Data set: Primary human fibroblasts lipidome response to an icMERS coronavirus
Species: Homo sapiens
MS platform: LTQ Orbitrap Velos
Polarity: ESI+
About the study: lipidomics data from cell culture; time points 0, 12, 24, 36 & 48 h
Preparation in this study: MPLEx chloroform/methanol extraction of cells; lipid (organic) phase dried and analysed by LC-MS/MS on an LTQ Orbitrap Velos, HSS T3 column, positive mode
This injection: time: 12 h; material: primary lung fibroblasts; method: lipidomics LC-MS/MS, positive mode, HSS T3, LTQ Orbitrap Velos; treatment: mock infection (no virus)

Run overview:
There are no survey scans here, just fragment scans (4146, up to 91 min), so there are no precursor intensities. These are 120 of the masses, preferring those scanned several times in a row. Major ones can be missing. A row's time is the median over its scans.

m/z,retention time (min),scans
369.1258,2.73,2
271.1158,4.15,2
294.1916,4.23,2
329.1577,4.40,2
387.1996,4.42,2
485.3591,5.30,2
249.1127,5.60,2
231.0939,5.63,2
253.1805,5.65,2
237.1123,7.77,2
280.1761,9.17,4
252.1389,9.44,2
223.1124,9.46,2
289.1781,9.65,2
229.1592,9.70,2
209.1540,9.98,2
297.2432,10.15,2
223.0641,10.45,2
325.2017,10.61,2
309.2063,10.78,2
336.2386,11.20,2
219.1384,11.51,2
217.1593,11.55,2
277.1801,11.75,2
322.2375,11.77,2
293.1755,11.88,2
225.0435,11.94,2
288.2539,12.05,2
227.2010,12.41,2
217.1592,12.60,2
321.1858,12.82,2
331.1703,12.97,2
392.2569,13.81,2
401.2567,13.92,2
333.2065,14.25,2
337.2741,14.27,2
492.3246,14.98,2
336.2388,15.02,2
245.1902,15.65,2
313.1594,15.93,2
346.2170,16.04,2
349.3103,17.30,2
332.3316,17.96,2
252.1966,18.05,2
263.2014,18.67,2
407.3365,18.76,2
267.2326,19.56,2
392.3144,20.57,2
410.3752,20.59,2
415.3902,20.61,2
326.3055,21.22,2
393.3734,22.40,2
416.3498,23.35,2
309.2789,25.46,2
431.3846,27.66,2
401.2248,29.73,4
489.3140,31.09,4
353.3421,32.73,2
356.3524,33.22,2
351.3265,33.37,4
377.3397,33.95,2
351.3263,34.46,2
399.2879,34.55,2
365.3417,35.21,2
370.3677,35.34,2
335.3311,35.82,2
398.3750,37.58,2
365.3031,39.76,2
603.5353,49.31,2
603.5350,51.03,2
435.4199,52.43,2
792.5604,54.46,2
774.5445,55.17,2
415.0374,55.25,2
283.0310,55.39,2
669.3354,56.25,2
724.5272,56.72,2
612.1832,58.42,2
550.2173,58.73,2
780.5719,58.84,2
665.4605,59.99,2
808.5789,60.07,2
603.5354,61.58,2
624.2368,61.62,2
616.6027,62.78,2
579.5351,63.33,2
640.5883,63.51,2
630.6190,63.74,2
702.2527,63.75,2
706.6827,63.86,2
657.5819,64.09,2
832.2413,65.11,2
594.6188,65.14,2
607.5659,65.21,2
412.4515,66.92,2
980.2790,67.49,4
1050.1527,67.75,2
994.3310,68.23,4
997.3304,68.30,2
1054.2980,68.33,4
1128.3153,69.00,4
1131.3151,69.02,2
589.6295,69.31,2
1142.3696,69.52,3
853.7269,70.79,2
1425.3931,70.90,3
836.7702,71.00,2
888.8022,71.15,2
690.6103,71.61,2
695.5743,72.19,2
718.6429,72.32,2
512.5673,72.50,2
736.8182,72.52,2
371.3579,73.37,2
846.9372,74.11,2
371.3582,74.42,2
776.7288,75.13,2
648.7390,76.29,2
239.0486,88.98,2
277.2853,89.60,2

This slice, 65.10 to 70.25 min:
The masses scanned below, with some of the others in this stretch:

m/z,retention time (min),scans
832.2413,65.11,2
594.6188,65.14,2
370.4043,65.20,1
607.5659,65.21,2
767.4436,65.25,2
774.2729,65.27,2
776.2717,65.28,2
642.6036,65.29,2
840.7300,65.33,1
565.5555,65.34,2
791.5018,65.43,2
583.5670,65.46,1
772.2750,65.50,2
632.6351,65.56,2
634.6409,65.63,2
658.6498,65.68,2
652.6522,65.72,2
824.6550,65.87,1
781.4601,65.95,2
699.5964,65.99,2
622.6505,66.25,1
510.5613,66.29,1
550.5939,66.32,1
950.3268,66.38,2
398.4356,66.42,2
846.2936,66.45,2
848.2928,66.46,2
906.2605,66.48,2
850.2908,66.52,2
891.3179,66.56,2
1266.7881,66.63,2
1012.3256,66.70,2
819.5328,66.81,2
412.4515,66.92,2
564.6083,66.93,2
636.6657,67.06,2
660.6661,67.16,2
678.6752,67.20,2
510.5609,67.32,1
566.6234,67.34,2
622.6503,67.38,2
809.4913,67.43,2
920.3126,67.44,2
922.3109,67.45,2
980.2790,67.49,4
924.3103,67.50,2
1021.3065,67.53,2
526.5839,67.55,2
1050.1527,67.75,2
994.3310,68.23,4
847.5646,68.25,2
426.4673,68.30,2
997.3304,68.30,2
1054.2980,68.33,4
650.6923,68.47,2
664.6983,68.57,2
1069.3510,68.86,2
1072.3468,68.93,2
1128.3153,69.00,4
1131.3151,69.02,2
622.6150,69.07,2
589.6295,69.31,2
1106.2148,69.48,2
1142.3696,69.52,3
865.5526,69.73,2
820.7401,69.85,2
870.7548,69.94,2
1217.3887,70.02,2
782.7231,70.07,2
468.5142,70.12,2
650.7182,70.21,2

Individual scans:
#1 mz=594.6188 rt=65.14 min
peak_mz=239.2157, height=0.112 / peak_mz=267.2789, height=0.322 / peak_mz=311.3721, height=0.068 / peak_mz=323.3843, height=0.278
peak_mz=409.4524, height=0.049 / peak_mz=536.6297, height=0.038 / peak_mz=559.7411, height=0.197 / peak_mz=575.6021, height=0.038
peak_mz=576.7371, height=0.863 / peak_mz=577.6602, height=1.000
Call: The ion is C39H80NO2+. This scan alone may not settle the call. Much of the strong signal is not assigned to this ion.

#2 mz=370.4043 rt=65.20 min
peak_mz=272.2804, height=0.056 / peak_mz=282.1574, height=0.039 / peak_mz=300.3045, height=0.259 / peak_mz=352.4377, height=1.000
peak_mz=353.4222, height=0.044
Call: Ion formula probably C24H52NO+. This scan alone may not settle the call. Much of the strong signal is not assigned to this ion.

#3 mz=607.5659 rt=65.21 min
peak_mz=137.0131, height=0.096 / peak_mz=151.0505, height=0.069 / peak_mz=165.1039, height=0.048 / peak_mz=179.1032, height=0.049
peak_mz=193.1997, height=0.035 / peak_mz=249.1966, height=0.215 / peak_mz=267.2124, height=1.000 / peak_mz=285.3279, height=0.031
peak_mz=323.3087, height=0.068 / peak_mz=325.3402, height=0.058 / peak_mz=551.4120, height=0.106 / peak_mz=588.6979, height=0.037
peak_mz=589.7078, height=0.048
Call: The ion is C39H75O4+. This scan alone may not settle the call.

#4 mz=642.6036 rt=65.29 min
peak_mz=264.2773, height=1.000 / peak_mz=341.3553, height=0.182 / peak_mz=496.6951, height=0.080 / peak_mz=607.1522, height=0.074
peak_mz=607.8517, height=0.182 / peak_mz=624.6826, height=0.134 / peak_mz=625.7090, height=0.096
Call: Ion formula probably C39H80NO5+. This scan alone may not settle the call. Much of the strong signal is not assigned to this ion.

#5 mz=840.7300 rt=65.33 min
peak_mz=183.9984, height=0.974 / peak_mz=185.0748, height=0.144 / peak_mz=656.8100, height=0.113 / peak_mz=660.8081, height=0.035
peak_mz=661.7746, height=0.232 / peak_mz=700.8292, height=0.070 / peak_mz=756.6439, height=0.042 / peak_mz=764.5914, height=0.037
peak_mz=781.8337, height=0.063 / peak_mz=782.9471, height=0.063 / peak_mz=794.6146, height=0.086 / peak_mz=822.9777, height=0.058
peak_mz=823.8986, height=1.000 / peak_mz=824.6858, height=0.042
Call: Ion formula probably C50H98NO8+. Much of the strong signal is not assigned to this ion.

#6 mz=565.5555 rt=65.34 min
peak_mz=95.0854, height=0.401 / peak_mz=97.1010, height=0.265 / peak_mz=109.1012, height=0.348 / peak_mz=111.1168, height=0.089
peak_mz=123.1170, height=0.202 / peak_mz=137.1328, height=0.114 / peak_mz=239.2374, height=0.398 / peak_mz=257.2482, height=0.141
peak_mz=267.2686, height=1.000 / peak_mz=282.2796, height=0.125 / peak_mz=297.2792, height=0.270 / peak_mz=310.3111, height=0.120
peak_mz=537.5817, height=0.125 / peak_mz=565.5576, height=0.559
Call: Ion formula probably C37H73O3+. This ion alone may not settle the call. (p = 0.50).
Fragment ions:
  95.0854 C7H11+
  97.1010 C7H13+
  109.1012 C8H13+
  111.1168 C8H15+
  123.1170 C9H15+
  137.1328 C10H17+
  239.2374 C16H31O+
  257.2482 C16H33O2+
  267.2686 C18H35O+
  297.2792 C19H37O2+
  565.5576 C37H73O3+ (precursor)

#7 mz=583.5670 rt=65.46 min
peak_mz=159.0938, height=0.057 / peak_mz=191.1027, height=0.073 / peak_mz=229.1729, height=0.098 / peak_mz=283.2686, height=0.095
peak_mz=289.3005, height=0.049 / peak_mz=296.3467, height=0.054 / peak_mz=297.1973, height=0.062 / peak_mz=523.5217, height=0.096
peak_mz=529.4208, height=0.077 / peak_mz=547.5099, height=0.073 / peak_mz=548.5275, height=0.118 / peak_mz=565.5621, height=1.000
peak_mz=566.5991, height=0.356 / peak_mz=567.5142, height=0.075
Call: Ion formula probably C37H75O4+.

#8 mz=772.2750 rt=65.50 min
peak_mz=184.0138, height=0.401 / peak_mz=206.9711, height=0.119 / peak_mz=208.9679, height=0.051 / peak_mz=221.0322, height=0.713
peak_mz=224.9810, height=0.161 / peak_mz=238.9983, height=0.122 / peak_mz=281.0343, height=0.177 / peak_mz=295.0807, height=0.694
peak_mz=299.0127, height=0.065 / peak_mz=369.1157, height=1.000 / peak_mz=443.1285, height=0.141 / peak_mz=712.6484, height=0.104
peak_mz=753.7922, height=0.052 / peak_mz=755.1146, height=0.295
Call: Likely siloxane background ion. This scan alone may not settle the call. (p = 0.93)

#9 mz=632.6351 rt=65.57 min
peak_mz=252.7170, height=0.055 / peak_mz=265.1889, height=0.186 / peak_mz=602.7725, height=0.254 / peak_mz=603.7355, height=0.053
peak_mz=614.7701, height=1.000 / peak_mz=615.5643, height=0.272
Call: Likely inorganic or metal-containing ion. (p = 0.65)

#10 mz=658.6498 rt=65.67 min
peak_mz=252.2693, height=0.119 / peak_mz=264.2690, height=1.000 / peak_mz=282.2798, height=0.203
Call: ceramide; Cer 18:1;O2/26:1; C44H85NO3; [M+H-H2O]+. Double-bond positions are not determined.
Fragment ions:
  252.2693 C17H34N+
  264.2690 C18H34N+
  282.2798 C18H36NO+

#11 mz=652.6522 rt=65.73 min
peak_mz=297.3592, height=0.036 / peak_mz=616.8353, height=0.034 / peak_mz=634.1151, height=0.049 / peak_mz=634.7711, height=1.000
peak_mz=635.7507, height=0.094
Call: Likely inorganic or metal-containing ion. (p = 0.80)

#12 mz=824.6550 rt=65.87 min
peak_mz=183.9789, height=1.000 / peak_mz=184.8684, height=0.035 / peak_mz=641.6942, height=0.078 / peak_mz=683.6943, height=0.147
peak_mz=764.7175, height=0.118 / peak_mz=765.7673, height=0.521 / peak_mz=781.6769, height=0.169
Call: Likely formula C48H90NO7P ([M+H]+, ion C48H91NO7P+). This scan alone may not settle the call. (p = 0.76).
Fragment ions:
  641.6942 C46H89+

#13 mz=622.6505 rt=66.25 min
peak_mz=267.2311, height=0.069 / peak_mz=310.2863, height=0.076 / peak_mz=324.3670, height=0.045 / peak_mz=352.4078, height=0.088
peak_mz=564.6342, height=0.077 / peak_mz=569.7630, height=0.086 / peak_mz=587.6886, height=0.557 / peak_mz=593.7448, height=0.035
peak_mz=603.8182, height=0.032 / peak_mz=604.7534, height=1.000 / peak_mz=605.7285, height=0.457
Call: The ion is C41H84NO2+. This scan alone may not settle the call.

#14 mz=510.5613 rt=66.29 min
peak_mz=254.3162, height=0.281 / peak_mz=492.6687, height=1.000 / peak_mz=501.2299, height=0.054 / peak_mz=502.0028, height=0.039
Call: The ion is C34H72NO+. This scan alone may not settle the call.

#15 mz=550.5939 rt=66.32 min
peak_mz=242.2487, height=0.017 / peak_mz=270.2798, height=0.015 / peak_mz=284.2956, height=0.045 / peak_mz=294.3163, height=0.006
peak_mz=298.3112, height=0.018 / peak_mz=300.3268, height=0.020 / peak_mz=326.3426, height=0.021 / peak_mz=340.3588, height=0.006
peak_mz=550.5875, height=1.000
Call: Tentative formulas, best first: C37H76NO+ 0.82. Top candidate: [M+H]+ of C37H75NO. Assuming C37H76NO+: assigned product ions: 340.3588 C22H46NO+, 326.3426 C21H44NO+, 300.3268 C19H42NO+, 298.3112 C19H40NO+, 294.3163 C20H40N+, 284.2956 C18H38NO+, 270.2798 C17H36NO+, 242.2487 C15H32NO+. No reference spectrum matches.

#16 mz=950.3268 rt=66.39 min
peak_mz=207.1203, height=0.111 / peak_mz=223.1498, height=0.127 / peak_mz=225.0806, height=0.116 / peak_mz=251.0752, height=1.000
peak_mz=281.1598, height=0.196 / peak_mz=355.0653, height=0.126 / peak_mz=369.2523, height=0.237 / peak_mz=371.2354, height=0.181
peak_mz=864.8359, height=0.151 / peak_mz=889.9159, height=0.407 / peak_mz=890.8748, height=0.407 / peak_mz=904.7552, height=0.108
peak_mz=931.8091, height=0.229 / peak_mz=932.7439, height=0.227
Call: Likely siloxane background ion. This scan alone may not settle the call. (p = 0.93)

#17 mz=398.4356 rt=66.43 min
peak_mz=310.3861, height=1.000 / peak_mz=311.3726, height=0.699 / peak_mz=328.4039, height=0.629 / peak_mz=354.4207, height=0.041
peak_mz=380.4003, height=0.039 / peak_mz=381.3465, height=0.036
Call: The ion is C26H56NO+. This scan alone may not settle the call. Much of the strong signal is not assigned to this ion.

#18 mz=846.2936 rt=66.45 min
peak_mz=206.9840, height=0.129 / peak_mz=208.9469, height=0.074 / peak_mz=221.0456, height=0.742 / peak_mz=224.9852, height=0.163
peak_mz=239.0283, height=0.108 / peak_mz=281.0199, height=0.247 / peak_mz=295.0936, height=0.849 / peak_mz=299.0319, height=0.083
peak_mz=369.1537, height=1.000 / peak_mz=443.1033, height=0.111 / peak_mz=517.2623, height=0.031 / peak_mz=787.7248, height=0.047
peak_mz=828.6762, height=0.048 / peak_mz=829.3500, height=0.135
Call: Likely siloxane background ion. This scan alone may not settle the call. (p = 0.93)

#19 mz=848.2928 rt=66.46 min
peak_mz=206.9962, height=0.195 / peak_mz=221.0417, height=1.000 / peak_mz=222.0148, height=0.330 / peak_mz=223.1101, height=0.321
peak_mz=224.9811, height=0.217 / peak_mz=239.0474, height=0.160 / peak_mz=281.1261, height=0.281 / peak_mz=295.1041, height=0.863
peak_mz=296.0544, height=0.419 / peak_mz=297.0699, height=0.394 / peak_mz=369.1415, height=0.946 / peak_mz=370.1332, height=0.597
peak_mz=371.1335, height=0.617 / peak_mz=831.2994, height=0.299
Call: Likely siloxane background ion. This scan alone may not settle the call. (p = 0.93)

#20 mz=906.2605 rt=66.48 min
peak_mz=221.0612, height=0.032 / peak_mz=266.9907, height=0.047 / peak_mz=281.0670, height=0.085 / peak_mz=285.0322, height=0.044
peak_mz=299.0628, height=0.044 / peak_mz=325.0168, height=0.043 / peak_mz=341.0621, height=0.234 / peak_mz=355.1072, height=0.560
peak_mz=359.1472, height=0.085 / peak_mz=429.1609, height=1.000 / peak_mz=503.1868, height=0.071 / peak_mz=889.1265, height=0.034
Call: Likely siloxane background ion. This scan alone may not settle the call. (p = 0.93)

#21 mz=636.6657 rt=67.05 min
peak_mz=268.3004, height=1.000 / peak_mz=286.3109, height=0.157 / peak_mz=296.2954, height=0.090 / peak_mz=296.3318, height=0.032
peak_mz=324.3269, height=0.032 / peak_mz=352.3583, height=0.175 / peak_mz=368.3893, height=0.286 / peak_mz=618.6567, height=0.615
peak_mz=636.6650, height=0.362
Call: Level 3: related to Cer 42:0;O2, with -O (-15.9949 Da). 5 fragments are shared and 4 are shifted. Likely C42H85NO2, observed as [M+H]+. Treat the relationship as a lead only.
Fragment ions:
  268.3004 C18H38N+
  286.3109 C18H40NO+
  296.3318 C20H42N+
  368.3893 C24H50NO+
  618.6567 C42H84NO+ (H2O lost)
  636.6650 C42H86NO2+ (precursor)

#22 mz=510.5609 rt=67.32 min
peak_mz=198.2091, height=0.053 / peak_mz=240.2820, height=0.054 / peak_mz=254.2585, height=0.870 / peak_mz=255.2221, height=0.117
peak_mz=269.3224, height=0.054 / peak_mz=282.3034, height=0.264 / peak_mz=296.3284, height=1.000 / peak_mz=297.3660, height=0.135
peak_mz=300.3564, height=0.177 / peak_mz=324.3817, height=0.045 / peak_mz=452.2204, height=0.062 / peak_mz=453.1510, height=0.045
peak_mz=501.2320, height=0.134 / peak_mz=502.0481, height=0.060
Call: The ion is C34H72NO+. This scan alone may not settle the call.

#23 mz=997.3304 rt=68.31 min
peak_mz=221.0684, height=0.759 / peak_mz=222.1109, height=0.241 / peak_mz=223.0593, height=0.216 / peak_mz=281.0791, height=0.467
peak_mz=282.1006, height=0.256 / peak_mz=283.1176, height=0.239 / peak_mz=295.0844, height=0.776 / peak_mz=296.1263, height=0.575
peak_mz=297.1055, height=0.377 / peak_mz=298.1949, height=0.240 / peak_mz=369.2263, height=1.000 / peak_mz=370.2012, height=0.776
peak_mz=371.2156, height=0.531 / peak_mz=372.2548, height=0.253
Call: Likely siloxane background ion. This scan alone may not settle the call. (p = 0.93)

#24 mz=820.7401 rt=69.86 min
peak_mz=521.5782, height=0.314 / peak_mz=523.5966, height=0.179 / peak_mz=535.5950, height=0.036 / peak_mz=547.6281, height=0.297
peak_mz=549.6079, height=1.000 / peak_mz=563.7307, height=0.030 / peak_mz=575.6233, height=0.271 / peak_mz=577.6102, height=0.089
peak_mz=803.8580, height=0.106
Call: The ion is C51H98NO6+. This scan alone may not settle the call.

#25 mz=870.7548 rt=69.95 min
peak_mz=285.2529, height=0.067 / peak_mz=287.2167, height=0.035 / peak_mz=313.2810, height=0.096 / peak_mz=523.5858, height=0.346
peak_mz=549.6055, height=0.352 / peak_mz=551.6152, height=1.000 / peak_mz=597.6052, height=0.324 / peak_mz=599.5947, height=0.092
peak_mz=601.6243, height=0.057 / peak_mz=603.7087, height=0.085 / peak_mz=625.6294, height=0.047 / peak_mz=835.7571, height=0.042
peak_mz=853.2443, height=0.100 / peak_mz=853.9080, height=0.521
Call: Ion formula probably C55H100NO6+. (p = 0.90). Likely class: Glycerolipids.
Fragment ions:
  551.6152 C38H79O+
  625.6294 C44H81O+

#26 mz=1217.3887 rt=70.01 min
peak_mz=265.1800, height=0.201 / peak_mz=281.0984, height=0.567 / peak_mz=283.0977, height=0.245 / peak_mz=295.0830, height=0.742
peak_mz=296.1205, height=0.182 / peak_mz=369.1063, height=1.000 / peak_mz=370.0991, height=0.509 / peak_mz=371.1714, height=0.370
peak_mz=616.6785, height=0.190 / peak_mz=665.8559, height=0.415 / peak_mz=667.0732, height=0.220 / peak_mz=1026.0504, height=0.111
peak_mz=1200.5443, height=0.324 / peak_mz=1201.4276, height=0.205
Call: Likely siloxane background ion. This scan alone may not settle the call. (p = 0.93)

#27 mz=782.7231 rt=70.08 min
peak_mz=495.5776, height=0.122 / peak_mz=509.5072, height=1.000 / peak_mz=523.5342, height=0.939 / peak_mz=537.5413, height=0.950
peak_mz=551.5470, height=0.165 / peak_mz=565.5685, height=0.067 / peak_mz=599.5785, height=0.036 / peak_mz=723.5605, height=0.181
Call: The ion is C48H96NO6+. This scan alone may not settle the call.

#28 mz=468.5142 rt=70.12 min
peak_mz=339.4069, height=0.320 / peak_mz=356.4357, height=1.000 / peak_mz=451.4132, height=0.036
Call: The ion is C31H66NO+. This scan alone may not settle the call.

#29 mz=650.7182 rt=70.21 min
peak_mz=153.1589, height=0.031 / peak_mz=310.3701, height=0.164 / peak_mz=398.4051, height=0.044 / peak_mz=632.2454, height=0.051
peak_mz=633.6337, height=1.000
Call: Likely inorganic or metal-containing ion. This scan alone may not settle the call. (p = 0.78)

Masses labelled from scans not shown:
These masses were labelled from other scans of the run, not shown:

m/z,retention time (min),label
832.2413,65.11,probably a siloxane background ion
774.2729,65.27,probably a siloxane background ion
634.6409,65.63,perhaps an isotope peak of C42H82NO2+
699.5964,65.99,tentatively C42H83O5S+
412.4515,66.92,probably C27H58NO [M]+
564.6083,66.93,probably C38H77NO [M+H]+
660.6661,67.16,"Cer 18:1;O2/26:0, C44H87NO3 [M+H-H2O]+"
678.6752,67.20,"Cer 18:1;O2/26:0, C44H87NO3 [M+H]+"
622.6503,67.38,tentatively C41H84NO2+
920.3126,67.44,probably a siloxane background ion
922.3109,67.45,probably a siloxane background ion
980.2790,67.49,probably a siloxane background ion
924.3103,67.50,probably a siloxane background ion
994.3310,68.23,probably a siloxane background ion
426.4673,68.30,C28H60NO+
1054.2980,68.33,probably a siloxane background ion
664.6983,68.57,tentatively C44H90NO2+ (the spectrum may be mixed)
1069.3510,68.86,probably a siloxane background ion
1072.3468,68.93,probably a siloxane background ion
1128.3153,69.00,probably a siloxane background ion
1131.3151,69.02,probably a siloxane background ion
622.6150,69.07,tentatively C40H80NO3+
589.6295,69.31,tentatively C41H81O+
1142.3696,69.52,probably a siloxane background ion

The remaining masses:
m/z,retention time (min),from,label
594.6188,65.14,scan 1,probably C39H80NO2+ (the spectrum may be mixed)
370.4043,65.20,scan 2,tentatively C24H52NO+ (the spectrum may be mixed)
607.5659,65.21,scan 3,probably C39H75O4+
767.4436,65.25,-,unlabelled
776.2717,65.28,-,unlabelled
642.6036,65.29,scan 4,tentatively C39H80NO5+ (the spectrum may be mixed)
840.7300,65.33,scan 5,tentatively C50H98NO8+ (the spectrum may be mixed)
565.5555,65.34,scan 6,tentatively C37H73O3+
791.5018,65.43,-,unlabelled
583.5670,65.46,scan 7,tentatively C37H75O4+
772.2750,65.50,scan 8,probably a siloxane background ion
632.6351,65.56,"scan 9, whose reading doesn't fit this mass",unlabelled
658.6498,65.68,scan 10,"Cer 18:1;O2/26:1, C44H85NO3 [M+H-H2O]+"
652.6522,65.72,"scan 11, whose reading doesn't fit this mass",unlabelled
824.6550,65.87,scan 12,probably C48H90NO7P [M+H]+
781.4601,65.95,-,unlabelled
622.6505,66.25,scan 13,probably C41H84NO2+
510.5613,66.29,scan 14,probably C34H72NO+
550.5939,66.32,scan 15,unlabelled
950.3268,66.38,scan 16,probably a siloxane background ion
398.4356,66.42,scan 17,probably C26H56NO+ (the spectrum may be mixed)
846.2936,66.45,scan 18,probably a siloxane background ion
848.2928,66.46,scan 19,probably a siloxane background ion
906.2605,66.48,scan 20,probably a siloxane background ion
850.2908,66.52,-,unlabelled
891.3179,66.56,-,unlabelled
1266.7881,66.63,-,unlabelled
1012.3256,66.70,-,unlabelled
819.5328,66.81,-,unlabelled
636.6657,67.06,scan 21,probably C42H85NO2 [M+H]+
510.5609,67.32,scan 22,probably C34H72NO+
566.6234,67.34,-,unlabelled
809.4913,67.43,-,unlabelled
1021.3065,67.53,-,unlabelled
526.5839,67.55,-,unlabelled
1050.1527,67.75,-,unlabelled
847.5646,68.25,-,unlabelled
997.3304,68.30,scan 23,probably a siloxane background ion
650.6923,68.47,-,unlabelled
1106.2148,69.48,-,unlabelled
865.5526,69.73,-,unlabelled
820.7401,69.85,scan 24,probably C51H98NO6+
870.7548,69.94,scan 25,tentatively C55H100NO6+
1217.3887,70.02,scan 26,probably a siloxane background ion
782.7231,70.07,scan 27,probably C48H96NO6+
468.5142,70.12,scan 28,probably C31H66NO+
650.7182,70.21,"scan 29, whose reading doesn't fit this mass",unlabelled